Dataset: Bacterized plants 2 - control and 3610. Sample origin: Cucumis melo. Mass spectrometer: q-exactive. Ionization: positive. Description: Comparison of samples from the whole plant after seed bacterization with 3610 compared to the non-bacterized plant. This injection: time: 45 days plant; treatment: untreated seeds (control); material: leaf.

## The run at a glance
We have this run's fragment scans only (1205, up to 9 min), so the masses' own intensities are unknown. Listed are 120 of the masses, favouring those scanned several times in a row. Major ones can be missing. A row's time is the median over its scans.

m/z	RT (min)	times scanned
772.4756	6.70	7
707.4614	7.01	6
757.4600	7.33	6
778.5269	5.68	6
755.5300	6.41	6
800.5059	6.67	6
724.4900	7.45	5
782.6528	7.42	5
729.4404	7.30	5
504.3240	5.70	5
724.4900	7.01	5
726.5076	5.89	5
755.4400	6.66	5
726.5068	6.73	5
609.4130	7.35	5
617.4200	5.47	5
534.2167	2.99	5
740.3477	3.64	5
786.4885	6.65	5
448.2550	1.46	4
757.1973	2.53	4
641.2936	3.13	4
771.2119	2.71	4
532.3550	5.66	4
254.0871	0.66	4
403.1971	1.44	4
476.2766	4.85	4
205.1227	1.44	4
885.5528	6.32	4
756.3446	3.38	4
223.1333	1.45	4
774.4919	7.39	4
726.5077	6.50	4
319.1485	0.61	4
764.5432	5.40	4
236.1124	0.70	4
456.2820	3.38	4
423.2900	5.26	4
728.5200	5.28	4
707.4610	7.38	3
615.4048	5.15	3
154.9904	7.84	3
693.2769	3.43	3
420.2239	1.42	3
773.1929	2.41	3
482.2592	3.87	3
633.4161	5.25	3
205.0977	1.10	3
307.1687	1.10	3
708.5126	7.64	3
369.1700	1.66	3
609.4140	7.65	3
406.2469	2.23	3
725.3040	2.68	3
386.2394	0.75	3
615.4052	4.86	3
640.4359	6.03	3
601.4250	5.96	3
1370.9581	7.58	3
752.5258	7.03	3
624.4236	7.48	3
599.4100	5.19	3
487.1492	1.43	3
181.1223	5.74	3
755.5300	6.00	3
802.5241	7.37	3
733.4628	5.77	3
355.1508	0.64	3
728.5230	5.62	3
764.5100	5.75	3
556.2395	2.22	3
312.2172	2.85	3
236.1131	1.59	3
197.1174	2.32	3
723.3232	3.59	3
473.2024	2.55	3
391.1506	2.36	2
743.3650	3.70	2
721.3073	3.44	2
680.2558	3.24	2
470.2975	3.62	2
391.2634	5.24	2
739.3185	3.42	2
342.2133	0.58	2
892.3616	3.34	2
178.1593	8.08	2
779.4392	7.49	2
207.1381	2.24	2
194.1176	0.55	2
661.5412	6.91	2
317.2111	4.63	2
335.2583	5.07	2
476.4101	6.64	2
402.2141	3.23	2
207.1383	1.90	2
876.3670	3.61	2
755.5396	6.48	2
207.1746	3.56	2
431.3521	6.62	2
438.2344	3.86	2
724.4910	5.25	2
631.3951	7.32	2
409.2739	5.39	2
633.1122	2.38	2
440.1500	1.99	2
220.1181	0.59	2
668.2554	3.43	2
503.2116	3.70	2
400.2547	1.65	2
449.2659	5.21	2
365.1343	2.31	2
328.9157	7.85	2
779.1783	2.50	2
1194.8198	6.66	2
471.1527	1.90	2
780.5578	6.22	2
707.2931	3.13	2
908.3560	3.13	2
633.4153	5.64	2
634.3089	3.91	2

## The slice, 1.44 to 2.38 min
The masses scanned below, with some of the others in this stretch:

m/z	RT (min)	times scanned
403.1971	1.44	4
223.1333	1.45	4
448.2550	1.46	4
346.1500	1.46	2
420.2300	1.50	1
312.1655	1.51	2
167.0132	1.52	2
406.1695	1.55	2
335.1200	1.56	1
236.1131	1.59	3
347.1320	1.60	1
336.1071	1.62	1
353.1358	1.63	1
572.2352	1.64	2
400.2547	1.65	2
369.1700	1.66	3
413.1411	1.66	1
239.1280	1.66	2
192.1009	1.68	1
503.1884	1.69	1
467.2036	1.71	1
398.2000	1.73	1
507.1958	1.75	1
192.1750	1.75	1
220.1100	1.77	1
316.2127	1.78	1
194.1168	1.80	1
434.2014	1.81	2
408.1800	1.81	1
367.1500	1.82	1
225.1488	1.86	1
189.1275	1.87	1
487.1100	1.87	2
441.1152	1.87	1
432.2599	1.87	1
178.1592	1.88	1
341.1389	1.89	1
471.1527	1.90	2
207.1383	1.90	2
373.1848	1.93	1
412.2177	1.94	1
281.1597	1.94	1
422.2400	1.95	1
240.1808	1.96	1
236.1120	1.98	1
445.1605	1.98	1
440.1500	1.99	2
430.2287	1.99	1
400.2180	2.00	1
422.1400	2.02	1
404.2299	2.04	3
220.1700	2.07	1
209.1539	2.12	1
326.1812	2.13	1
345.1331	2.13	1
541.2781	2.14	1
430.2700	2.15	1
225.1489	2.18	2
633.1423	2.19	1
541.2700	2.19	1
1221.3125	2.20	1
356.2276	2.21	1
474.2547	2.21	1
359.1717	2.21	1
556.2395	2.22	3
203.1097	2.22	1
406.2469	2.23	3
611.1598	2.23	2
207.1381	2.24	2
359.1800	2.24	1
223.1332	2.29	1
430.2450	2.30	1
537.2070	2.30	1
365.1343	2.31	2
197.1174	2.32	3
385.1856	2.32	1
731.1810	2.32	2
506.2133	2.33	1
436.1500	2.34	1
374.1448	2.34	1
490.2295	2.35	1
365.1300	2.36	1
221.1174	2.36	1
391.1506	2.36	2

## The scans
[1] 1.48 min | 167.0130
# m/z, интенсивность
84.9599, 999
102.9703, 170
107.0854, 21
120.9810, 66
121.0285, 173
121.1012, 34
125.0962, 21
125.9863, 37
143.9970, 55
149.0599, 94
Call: Reads as inorganic or metal-containing ion. This scan alone may not settle the call. Confidence 0.78.

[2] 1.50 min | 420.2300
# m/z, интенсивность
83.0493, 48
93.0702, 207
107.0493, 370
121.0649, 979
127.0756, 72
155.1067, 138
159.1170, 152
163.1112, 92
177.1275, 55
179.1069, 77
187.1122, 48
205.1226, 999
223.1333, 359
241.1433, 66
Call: Small ions: 159.1170 C12H15+, 155.1067 C9H15O2+, 127.0756 C7H11O2+, 121.0649 C8H9O+, 107.0493 C7H7O+, 93.0702 C7H9+. Ranked ion formulas (unconfirmed): C23H35NO4P+, score 0.26. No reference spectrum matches.

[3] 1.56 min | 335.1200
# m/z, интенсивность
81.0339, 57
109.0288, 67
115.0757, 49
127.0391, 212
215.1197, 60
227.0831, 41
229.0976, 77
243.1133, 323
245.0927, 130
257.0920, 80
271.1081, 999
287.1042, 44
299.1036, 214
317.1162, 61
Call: Small ions: 127.0391 C6H7O3+, 109.0288 C6H5O2+, 81.0339 C5H5O+. Ranked ion formulas (unconfirmed): C17H17F2N2O3+, score 0.14. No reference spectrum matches.

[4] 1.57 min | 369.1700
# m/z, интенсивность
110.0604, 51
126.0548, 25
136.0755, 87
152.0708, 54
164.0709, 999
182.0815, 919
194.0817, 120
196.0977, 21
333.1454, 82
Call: Small ions: 152.0708 C8H10NO2+, 110.0604 C6H8NO+. No confident formula. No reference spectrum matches.

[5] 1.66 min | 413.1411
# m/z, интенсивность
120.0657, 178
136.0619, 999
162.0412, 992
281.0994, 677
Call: [M+H]+ of C15H20N6O8, probably N6-Threonylcarbamoyladenosine, CC(O)C(NC(=O)Nc1ncnc2c1ncn2C1OC(CO)C(O)C1O)C(=O)O. Confidence 0.76. Class: Purine nucleosides.
Assigned peaks: 120.0657 C4H10NO3+ (*NC(C(=O)O)C(C)O); 136.0619 C5H6N5+ protonated adenine; 162.0412 C6H4N5O+; 281.0994 C10H13N6O4+ (*n1cnc2c(NC(=O)NC(C(=O)O)C(C)O)ncnc21)
Chance of each structure for C15H20N6O8 [M+H]+: 0.76 N6-Threonylcarbamoyladenosine, CC(O)C(NC(=O)Nc1ncnc2c1ncn2C1OC(CO)C(O)C1O)C(=O)O; 0.24 not listed

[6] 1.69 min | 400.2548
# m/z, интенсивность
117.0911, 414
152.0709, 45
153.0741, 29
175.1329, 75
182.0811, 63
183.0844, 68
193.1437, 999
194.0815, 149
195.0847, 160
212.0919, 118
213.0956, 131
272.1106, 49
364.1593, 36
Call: Ion formula probably C17H38NO9+. Confidence 0.51.
Assigned peaks: 117.0911 C6H13O2+; 152.0709 C8H10NO2+; 175.1329 C9H19O3+; 182.0811 C9H12NO3+; 193.1437 C9H21O4+; 194.0815 C10H12NO3+; 212.0919 C10H14NO4+

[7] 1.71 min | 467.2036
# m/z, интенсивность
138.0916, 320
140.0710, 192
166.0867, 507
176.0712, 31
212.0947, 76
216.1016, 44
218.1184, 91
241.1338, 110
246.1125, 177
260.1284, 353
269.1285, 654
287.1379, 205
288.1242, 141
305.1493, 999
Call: Ion formula probably C22H31N2O9+. Confidence 0.62.
Assigned peaks: 138.0916 C8H12NO+; 140.0710 C7H10NO2+; 166.0867 C9H12NO2+; 216.1016 C13H14NO2+; 218.1184 C13H16NO2+; 241.1338 C15H17N2O+; 246.1125 C14H16NO3+; 260.1284 C15H18NO3+; 269.1285 C16H17N2O2+ (loss of C6H14O7); 287.1379 C16H19N2O3+ (loss of C6H12O6); 288.1242 C16H18NO4+ (loss of C6H13NO5); 305.1493 C16H21N2O4+ (loss of C6H10O5)

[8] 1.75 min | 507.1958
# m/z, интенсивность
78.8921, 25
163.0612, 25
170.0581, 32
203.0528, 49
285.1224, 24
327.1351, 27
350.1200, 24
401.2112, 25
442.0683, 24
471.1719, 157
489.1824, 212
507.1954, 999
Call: Likely formula C22H32N2O10 ([M+Na]+, ion C22H32N2NaO10+). Confidence 0.87.
Assigned peaks: 163.0612 C6H11O5+; 170.0581 C9H9NNaO+; 203.0528 C6H12NaO6+; 350.1200 C15H21NNaO7+ (loss of C7H11NO3); 489.1824 C22H30N2NaO9+ (loss of H2O); 507.1954 precursor

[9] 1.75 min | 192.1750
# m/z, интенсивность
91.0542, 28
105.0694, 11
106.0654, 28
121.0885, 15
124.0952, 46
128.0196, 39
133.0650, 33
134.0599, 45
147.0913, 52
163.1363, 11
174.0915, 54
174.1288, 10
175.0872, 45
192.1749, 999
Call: Ion formula probably C13H22N+. This ion alone may not settle the call.

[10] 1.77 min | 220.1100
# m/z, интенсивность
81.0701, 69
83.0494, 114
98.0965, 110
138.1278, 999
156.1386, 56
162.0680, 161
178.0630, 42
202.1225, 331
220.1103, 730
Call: Small ions: 156.1386 C9H18NO+, 138.1278 C9H16N+, 98.0965 C6H12N+, 83.0494 C5H7O+, 81.0701 C6H9+. No confident formula. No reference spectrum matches.

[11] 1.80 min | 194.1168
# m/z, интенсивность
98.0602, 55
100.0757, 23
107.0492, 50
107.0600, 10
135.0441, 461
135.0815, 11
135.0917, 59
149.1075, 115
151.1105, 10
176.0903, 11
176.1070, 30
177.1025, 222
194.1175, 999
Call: Likely formula C11H15NO2 ([M+H]+, ion C11H16NO2+). This scan alone may not settle the call. Confidence 0.81.
Assigned peaks: 98.0602 C5H8NO+ (loss of C6H8O); 100.0757 C5H10NO+ (loss of C6H6O); 107.0492 C7H7O+ (loss of C4H9NO); 135.0441 C8H7O2+ (loss of C3H9N); 176.1070 C11H14NO+ (loss of H2O); 194.1175 precursor
Chance of each structure for C11H15NO2 [M+H]+: 0.13 2-phenyl-2-(propylamino)acetic acid, CCCNC(C(=O)O)c1ccccc1; 0.06 2-phenyl-2-(trimethylazaniumyl)acetate, C[N+](C)(C)C(C(=O)[O-])c1ccccc1; 0.81 not listed

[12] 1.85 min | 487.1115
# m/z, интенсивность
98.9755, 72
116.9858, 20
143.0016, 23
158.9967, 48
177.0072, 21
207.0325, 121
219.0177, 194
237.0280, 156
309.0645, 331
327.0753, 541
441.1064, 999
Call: Reads as metal adduct ion. Confidence 0.55.

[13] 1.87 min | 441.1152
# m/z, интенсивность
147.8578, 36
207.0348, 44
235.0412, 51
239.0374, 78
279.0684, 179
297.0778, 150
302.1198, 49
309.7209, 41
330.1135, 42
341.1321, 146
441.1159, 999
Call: Ion formula probably C21H22NaO9+. This scan alone may not settle the call.

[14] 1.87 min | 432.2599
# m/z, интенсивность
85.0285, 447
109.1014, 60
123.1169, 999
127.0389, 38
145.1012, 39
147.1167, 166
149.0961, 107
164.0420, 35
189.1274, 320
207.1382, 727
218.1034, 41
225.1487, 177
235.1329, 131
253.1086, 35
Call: Likely formula C21H34O8 ([M+NH4]+, ion C21H38NO8+). Confidence 0.72.
Assigned peaks: 85.0285 C4H5O2+; 109.1014 C8H13+; 123.1169 C9H15+; 147.1167 C11H15+; 149.0961 C10H13O+; 189.1274 C13H17O+; 207.1382 C13H19O2+; 218.1034 C9H16NO5+; 225.1487 C13H21O3+; 235.1329 C14H19O3+

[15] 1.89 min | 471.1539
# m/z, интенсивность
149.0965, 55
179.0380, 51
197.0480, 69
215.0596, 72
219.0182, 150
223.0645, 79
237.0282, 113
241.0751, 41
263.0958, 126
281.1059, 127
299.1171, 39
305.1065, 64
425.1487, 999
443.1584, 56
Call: Mass differences fit CH2O2 to 425.1487. Small ions: 149.0965 C10H13O+. No confident formula. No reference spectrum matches.

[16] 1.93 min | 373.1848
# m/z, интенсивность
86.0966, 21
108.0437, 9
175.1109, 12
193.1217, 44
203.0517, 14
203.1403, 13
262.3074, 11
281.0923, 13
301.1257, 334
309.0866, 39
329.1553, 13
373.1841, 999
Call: Mass differences fit C6H12O6 to 193.1217. Small ions: 86.0966 C5H12N+. No confident formula. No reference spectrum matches.

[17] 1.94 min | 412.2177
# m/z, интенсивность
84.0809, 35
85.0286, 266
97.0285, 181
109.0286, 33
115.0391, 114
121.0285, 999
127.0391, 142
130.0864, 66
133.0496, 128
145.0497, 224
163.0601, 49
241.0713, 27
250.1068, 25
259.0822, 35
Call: Tentatively 3-Hexenylvicianoside, CCC=CCCOC1OC(COC2OCC(O)C(O)C2O)C(O)C(O)C1O or a related isomer (C17H30O10, [M+NH4]+). Confidence 0.61.
Assigned peaks: 85.0286 C4H5O2+; 97.0285 C5H5O2+; 115.0391 C5H7O3+; 121.0285 C7H5O2+; 127.0391 C6H7O3+; 133.0496 C5H9O4+; 145.0497 C6H9O4+; 163.0601 C6H11O5+

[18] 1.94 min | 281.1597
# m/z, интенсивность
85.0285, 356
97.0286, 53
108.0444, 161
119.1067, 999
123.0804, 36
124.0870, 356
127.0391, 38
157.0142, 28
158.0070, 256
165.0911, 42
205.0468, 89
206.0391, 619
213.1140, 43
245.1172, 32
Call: Ion formula probably C12H25O7+.

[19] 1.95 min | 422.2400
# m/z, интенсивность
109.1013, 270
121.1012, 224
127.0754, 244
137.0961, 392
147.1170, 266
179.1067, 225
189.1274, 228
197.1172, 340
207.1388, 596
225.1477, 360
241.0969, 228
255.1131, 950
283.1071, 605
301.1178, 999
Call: Small ions: 147.1170 C11H15+, 137.0961 C9H13O+, 127.0754 C7H11O2+, 121.1012 C9H13+, 109.1013 C8H13+. No confident formula. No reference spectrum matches.

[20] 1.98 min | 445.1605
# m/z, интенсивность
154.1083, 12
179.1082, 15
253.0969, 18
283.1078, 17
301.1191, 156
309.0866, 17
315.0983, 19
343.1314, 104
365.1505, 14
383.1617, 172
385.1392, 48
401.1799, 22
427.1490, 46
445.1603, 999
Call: Reads as metal adduct ion. Confidence 0.72.

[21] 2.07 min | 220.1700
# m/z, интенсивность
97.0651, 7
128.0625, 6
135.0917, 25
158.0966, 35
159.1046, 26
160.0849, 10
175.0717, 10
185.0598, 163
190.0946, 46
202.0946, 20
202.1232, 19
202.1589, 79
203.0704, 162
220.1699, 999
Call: Ion formula probably C14H22NO+.

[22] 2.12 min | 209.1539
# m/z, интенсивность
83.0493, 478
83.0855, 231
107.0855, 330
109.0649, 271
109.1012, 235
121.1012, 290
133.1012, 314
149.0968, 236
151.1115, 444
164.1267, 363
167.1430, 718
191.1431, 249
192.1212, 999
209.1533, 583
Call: Ion formula C13H21O2+; adduct and structure open. Confidence 1.00.
Assigned peaks: 83.0493 C5H7O+ (loss of C8H14O); 83.0855 C6H11+ (loss of C7H10O2); 107.0855 C8H11+ (loss of C5H10O2); 109.0649 C7H9O+ (loss of C6H12O); 109.1012 C8H13+ (loss of C5H8O2); 121.1012 C9H13+ (loss of C4H8O2); 133.1012 C10H13+ (loss of C3H8O2); 149.0968 C10H13O+ (loss of C3H8O); 151.1115 C10H15O+ (loss of C3H6O); 167.1430 C11H19O+ (loss of C2H2O); 191.1431 C13H19O+ (loss of H2O); 209.1533 precursor

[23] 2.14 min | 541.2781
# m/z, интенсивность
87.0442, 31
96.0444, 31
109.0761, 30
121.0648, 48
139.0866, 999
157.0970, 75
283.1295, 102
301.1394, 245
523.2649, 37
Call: Small ions: 139.0866 C7H11N2O+. Ranked ion formulas (unconfirmed): C26H41N2O10+, score 0.15. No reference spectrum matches.

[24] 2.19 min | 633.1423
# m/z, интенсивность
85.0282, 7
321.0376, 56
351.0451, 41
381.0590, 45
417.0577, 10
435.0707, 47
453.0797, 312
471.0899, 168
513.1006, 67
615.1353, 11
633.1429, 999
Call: Tentatively Lutonarin, O=c1cc(-c2ccc(O)c(O)c2)oc2cc(OC3OC(CO)C(O)C(O)C3O)c(C3OC(CO)C(O)C(O)C3O)c(O)c12 or a related isomer (C27H30O16, [M+Na]+). Confidence 0.53. Class: Flavonoids.
Assigned peaks: 321.0376 C16H10NaO6+; 435.0707 C21H16NaO9+ (loss of C6H14O7); 453.0797 C21H18NaO10+ (loss of C6H12O6); 471.0899 C21H20NaO11+ (loss of C6H10O5); 513.1006 C23H22NaO12+ (loss of C4H8O4); 633.1429 precursor
Chance of each structure for C27H30O16 [M+Na]+: 0.20 Lutonarin, O=c1cc(-c2ccc(O)c(O)c2)oc2cc(OC3OC(CO)C(O)C(O)C3O)c(C3OC(CO)C(O)C(O)C3O)c(O)c12; 0.06 Meloside L, O=c1cc(-c2ccc(O)c(O)c2)oc2cc(O)c(C3OC(CO)C(O)C(O)C3OC3OC(CO)C(O)C(O)C3O)c(O)c12; 0.04 2''-O-Galactopyranosylorientin, O=c1cc(-c2ccc(O)c(O)c2)oc2c(C3OC(CO)C(O)C(O)C3OC3OC(CO)C(O)C(O)C3O)c(O)cc(O)c12; 0.70 not listed

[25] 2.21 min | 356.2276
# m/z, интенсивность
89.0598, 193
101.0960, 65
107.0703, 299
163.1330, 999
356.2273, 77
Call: Ion formula probably C15H34NO8+. Confidence 0.70.
Assigned peaks: 89.0598 C4H9O2+; 101.0960 C6H13O+; 107.0703 C4H11O3+; 163.1330 C8H19O3+ (loss of C7H15NO5); 356.2273 precursor

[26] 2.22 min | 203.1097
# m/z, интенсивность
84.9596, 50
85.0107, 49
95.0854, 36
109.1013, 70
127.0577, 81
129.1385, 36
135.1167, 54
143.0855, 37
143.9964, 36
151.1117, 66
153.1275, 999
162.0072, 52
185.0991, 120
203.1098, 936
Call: Ion formula probably C10H19O2S+. The call may need more than this one scan. Confidence 0.78.
Assigned peaks: 85.0107 C4H5S+ (loss of C6H14O2); 109.1013 C8H13+ (loss of C2H6O2S); 127.0577 C7H11S+ (loss of C3H8O2); 135.1167 C10H15+; 151.1117 C10H15O+; 153.1275 C10H17O+ (loss of H2OS); 185.0991 C10H17OS+ (loss of H2O); 203.1098 precursor

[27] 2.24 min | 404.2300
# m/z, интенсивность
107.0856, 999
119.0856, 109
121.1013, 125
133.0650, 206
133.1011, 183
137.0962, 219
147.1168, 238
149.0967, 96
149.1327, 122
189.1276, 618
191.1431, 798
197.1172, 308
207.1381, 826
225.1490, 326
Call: Likely formula C19H30O8 ([M+NH4]+, ion C19H34NO8+). Confidence 0.79.
Assigned peaks: 107.0856 C8H11+; 119.0856 C9H11+; 121.1013 C9H13+; 133.0650 C9H9O+; 133.1011 C10H13+; 137.0962 C9H13O+; 147.1168 C11H15+; 149.0967 C10H13O+; 149.1327 C11H17+; 189.1276 C13H17O+; 191.1431 C13H19O+; 197.1172 C11H17O3+; 207.1381 C13H19O2+ (loss of C6H15NO6); 225.1490 C13H21O3+ (loss of C6H13NO5)

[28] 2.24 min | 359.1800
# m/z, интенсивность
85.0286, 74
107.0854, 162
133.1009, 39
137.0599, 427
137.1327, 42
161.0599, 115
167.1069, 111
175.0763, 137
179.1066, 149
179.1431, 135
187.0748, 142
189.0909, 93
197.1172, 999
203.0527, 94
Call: Small ions: 107.0854 C8H11+, 85.0286 C4H5O2+. No confident formula. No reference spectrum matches.

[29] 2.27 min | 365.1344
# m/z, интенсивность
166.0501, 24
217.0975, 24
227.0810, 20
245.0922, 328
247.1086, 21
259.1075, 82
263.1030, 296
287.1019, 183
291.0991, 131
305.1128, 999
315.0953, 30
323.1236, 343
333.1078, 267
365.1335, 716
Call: Likely formula C17H20N2O7 ([M+H]+, ion C17H21N2O7+). Confidence 0.89.
Assigned peaks: 245.0922 C13H13N2O3+ (loss of C4H8O4); 259.1075 C14H15N2O3+ (loss of C3H6O4); 263.1030 C13H15N2O4+ (loss of C4H6O3); 287.1019 C15H15N2O4+ (loss of C2H6O3); 291.0991 C14H15N2O5+ (loss of C3H6O2); 305.1128 C15H17N2O5+ (loss of C2H4O2); 323.1236 C15H19N2O6+ (loss of C2H2O); 333.1078 C16H17N2O6+ (loss of CH4O); 365.1335 precursor

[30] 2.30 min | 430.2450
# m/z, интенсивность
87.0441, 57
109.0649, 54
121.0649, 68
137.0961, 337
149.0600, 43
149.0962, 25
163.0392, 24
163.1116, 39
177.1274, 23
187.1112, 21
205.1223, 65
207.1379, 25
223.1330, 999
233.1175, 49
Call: Ion formula probably C21H36NO8+. Confidence 0.66.
Assigned peaks: 87.0441 C4H7O2+; 109.0649 C7H9O+; 121.0649 C8H9O+; 137.0961 C9H13O+; 149.0600 C9H9O2+; 205.1223 C13H17O2+; 223.1330 C13H19O3+; 233.1175 C14H17O3+

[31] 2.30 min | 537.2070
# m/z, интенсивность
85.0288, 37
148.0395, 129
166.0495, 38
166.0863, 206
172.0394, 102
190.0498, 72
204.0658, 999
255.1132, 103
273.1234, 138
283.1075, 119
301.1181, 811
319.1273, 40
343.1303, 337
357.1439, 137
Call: Likely formula C25H32N2O11 ([M+H]+, ion C25H33N2O11+). Confidence 0.70.
Assigned peaks: 148.0395 C8H6NO2+; 166.0863 C9H12NO2+; 172.0394 C10H6NO2+; 190.0498 C10H8NO3+; 204.0658 C11H10NO3+; 255.1132 C15H15N2O2+; 273.1234 C15H17N2O3+; 283.1075 C16H15N2O3+; 301.1181 C16H17N2O4+; 343.1303 C18H19N2O5+ (loss of C7H14O6); 357.1439 C19H21N2O5+ (loss of C6H12O6)

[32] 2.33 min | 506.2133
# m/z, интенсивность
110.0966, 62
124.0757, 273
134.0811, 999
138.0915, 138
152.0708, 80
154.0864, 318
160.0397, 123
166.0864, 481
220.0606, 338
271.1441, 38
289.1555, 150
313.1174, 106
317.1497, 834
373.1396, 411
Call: Small ions: 154.0864 C8H12NO2+, 152.0708 C8H10NO2+, 138.0915 C8H12NO+, 134.0811 C5H12NO3+, 124.0757 C7H10NO+, 110.0966 C7H12N+. Ranked ion formulas (unconfirmed): C24H32N3O9+, score 0.29. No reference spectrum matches.

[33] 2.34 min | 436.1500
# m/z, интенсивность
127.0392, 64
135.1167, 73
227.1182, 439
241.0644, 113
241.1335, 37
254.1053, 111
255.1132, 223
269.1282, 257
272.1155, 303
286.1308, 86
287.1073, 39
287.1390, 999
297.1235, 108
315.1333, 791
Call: Ranked ion formulas (unconfirmed): C23H22N3O6+, score 0.83. If right, neutral C23H21N3O6, [M+H]+. Under C23H22N3O6+: peaks explained: 315.1333 C17H19N2O4+, 297.1235 C17H17N2O3+, 269.1282 C16H17N2O2+, 255.1132 C15H15N2O2+, 227.1182 C14H15N2O+, 135.1167 C10H15+, 127.0392 C6H7O3+. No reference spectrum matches.

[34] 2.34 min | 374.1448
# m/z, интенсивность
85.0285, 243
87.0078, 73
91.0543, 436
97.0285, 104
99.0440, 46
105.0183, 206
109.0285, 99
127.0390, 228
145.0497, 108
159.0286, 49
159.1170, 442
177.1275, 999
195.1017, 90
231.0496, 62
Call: Tentatively O=C(O)CC(=O)OCC1OC(OCc2ccccc2)C(O)C(O)C1O or a related isomer (C16H20O9, [M+NH4]+). Confidence 0.64.
Assigned peaks: 85.0285 C4H5O2+; 87.0078 C3H3O3+; 91.0543 C7H7+; 97.0285 C5H5O2+; 99.0440 C5H7O2+; 105.0183 C3H5O4+; 109.0285 C6H5O2+; 127.0390 C6H7O3+; 145.0497 C6H9O4+; 159.0286 C6H7O5+; 159.1170 C12H15+; 177.1275 C12H17O+ (loss of C4H7NO8); 195.1017 C11H15O3+ (loss of C5H9NO6); 231.0496 C9H11O7+ (loss of C7H13NO2)

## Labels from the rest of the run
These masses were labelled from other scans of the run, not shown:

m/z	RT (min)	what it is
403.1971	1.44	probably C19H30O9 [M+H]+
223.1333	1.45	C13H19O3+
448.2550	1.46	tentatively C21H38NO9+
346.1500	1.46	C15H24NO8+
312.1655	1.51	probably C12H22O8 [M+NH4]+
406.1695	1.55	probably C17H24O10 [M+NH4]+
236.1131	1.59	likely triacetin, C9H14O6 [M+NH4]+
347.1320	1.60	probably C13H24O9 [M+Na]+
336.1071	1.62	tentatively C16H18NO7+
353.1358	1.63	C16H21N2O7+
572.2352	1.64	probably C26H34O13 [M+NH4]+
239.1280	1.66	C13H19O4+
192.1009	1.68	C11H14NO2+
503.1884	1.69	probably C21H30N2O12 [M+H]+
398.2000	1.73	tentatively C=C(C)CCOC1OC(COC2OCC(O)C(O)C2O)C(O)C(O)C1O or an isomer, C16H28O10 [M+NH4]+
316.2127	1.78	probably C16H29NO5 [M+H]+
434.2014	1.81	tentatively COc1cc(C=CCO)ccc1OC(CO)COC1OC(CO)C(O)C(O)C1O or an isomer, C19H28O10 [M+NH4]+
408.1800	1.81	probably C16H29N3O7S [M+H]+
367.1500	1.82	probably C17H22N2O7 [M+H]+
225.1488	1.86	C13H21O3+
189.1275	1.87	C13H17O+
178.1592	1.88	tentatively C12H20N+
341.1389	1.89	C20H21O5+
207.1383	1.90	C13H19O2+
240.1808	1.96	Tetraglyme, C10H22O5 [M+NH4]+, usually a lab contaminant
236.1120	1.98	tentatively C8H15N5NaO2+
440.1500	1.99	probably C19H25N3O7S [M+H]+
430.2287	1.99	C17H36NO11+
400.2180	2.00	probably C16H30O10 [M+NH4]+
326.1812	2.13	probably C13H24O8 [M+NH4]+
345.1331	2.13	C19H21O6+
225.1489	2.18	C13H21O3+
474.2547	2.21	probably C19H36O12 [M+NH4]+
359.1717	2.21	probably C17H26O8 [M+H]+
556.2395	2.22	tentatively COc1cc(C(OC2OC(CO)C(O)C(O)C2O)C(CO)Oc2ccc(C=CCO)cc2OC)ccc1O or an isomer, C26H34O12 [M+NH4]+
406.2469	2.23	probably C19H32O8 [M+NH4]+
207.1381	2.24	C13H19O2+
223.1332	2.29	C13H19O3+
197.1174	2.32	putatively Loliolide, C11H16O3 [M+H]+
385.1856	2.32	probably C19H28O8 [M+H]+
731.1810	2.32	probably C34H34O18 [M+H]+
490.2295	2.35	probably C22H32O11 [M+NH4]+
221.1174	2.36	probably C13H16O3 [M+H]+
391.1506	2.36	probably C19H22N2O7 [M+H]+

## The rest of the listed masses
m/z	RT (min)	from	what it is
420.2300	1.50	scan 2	unknown
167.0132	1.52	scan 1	probably an inorganic or metal-containing ion
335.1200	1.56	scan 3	unknown
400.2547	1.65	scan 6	tentatively C17H38NO9+
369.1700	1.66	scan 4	unknown
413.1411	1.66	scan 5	likely N6-Threonylcarbamoyladenosine, C15H20N6O8 [M+H]+
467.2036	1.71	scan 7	tentatively C22H31N2O9+
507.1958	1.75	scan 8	probably C22H32N2O10 [M+Na]+
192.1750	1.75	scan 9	tentatively C13H22N+
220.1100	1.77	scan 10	unknown
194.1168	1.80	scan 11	probably C11H15NO2 [M+H]+
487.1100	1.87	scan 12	probably a metal adduct ion
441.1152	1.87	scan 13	tentatively C21H22NaO9+
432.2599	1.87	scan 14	probably C21H34O8 [M+NH4]+
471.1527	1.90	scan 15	unknown
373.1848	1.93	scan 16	unknown
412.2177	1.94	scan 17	tentatively 3-Hexenylvicianoside or an isomer, C17H30O10 [M+NH4]+
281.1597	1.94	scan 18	tentatively C12H25O7+
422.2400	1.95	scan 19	unknown
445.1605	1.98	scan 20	probably a metal adduct ion
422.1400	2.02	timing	probably [M+H-H2O]+ of the molecule that gives 440.1500 (C19H25N3O7S)
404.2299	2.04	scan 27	probably C19H30O8 [M+NH4]+
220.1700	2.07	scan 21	tentatively C14H22NO+
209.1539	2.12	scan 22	C13H21O2+
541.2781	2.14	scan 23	unknown
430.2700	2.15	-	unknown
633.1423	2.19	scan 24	tentatively Lutonarin or an isomer, C27H30O16 [M+Na]+
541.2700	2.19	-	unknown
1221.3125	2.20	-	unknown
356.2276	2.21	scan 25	tentatively C15H34NO8+
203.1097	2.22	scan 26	tentatively C10H19O2S+
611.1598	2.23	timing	probably [M+H]+ of the molecule that gives 633.1423 (tentatively Lutonarin or an isomer)
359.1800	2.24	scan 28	unknown
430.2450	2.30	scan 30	tentatively C21H36NO8+
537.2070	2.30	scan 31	probably C25H32N2O11 [M+H]+
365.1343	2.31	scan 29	probably C17H20N2O7 [M+H]+
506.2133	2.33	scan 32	unknown
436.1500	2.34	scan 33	unknown
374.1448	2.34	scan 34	tentatively O=C(O)CC(=O)OCC1OC(OCc2ccccc2)C(O)C(O)C1O or an isomer, C16H20O9 [M+NH4]+
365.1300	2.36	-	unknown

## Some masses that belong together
- At 1.99 min, 2 masses probably come from one molecule, C19H25N3O7S: 440.1500 [M+H]+ and 422.1400 [M+H-H2O]+.
- At 2.19 min, 2 masses probably come from one molecule, tentatively Lutonarin or an isomer (C27H30O16): 633.1423 [M+Na]+ and 611.1598 [M+H]+.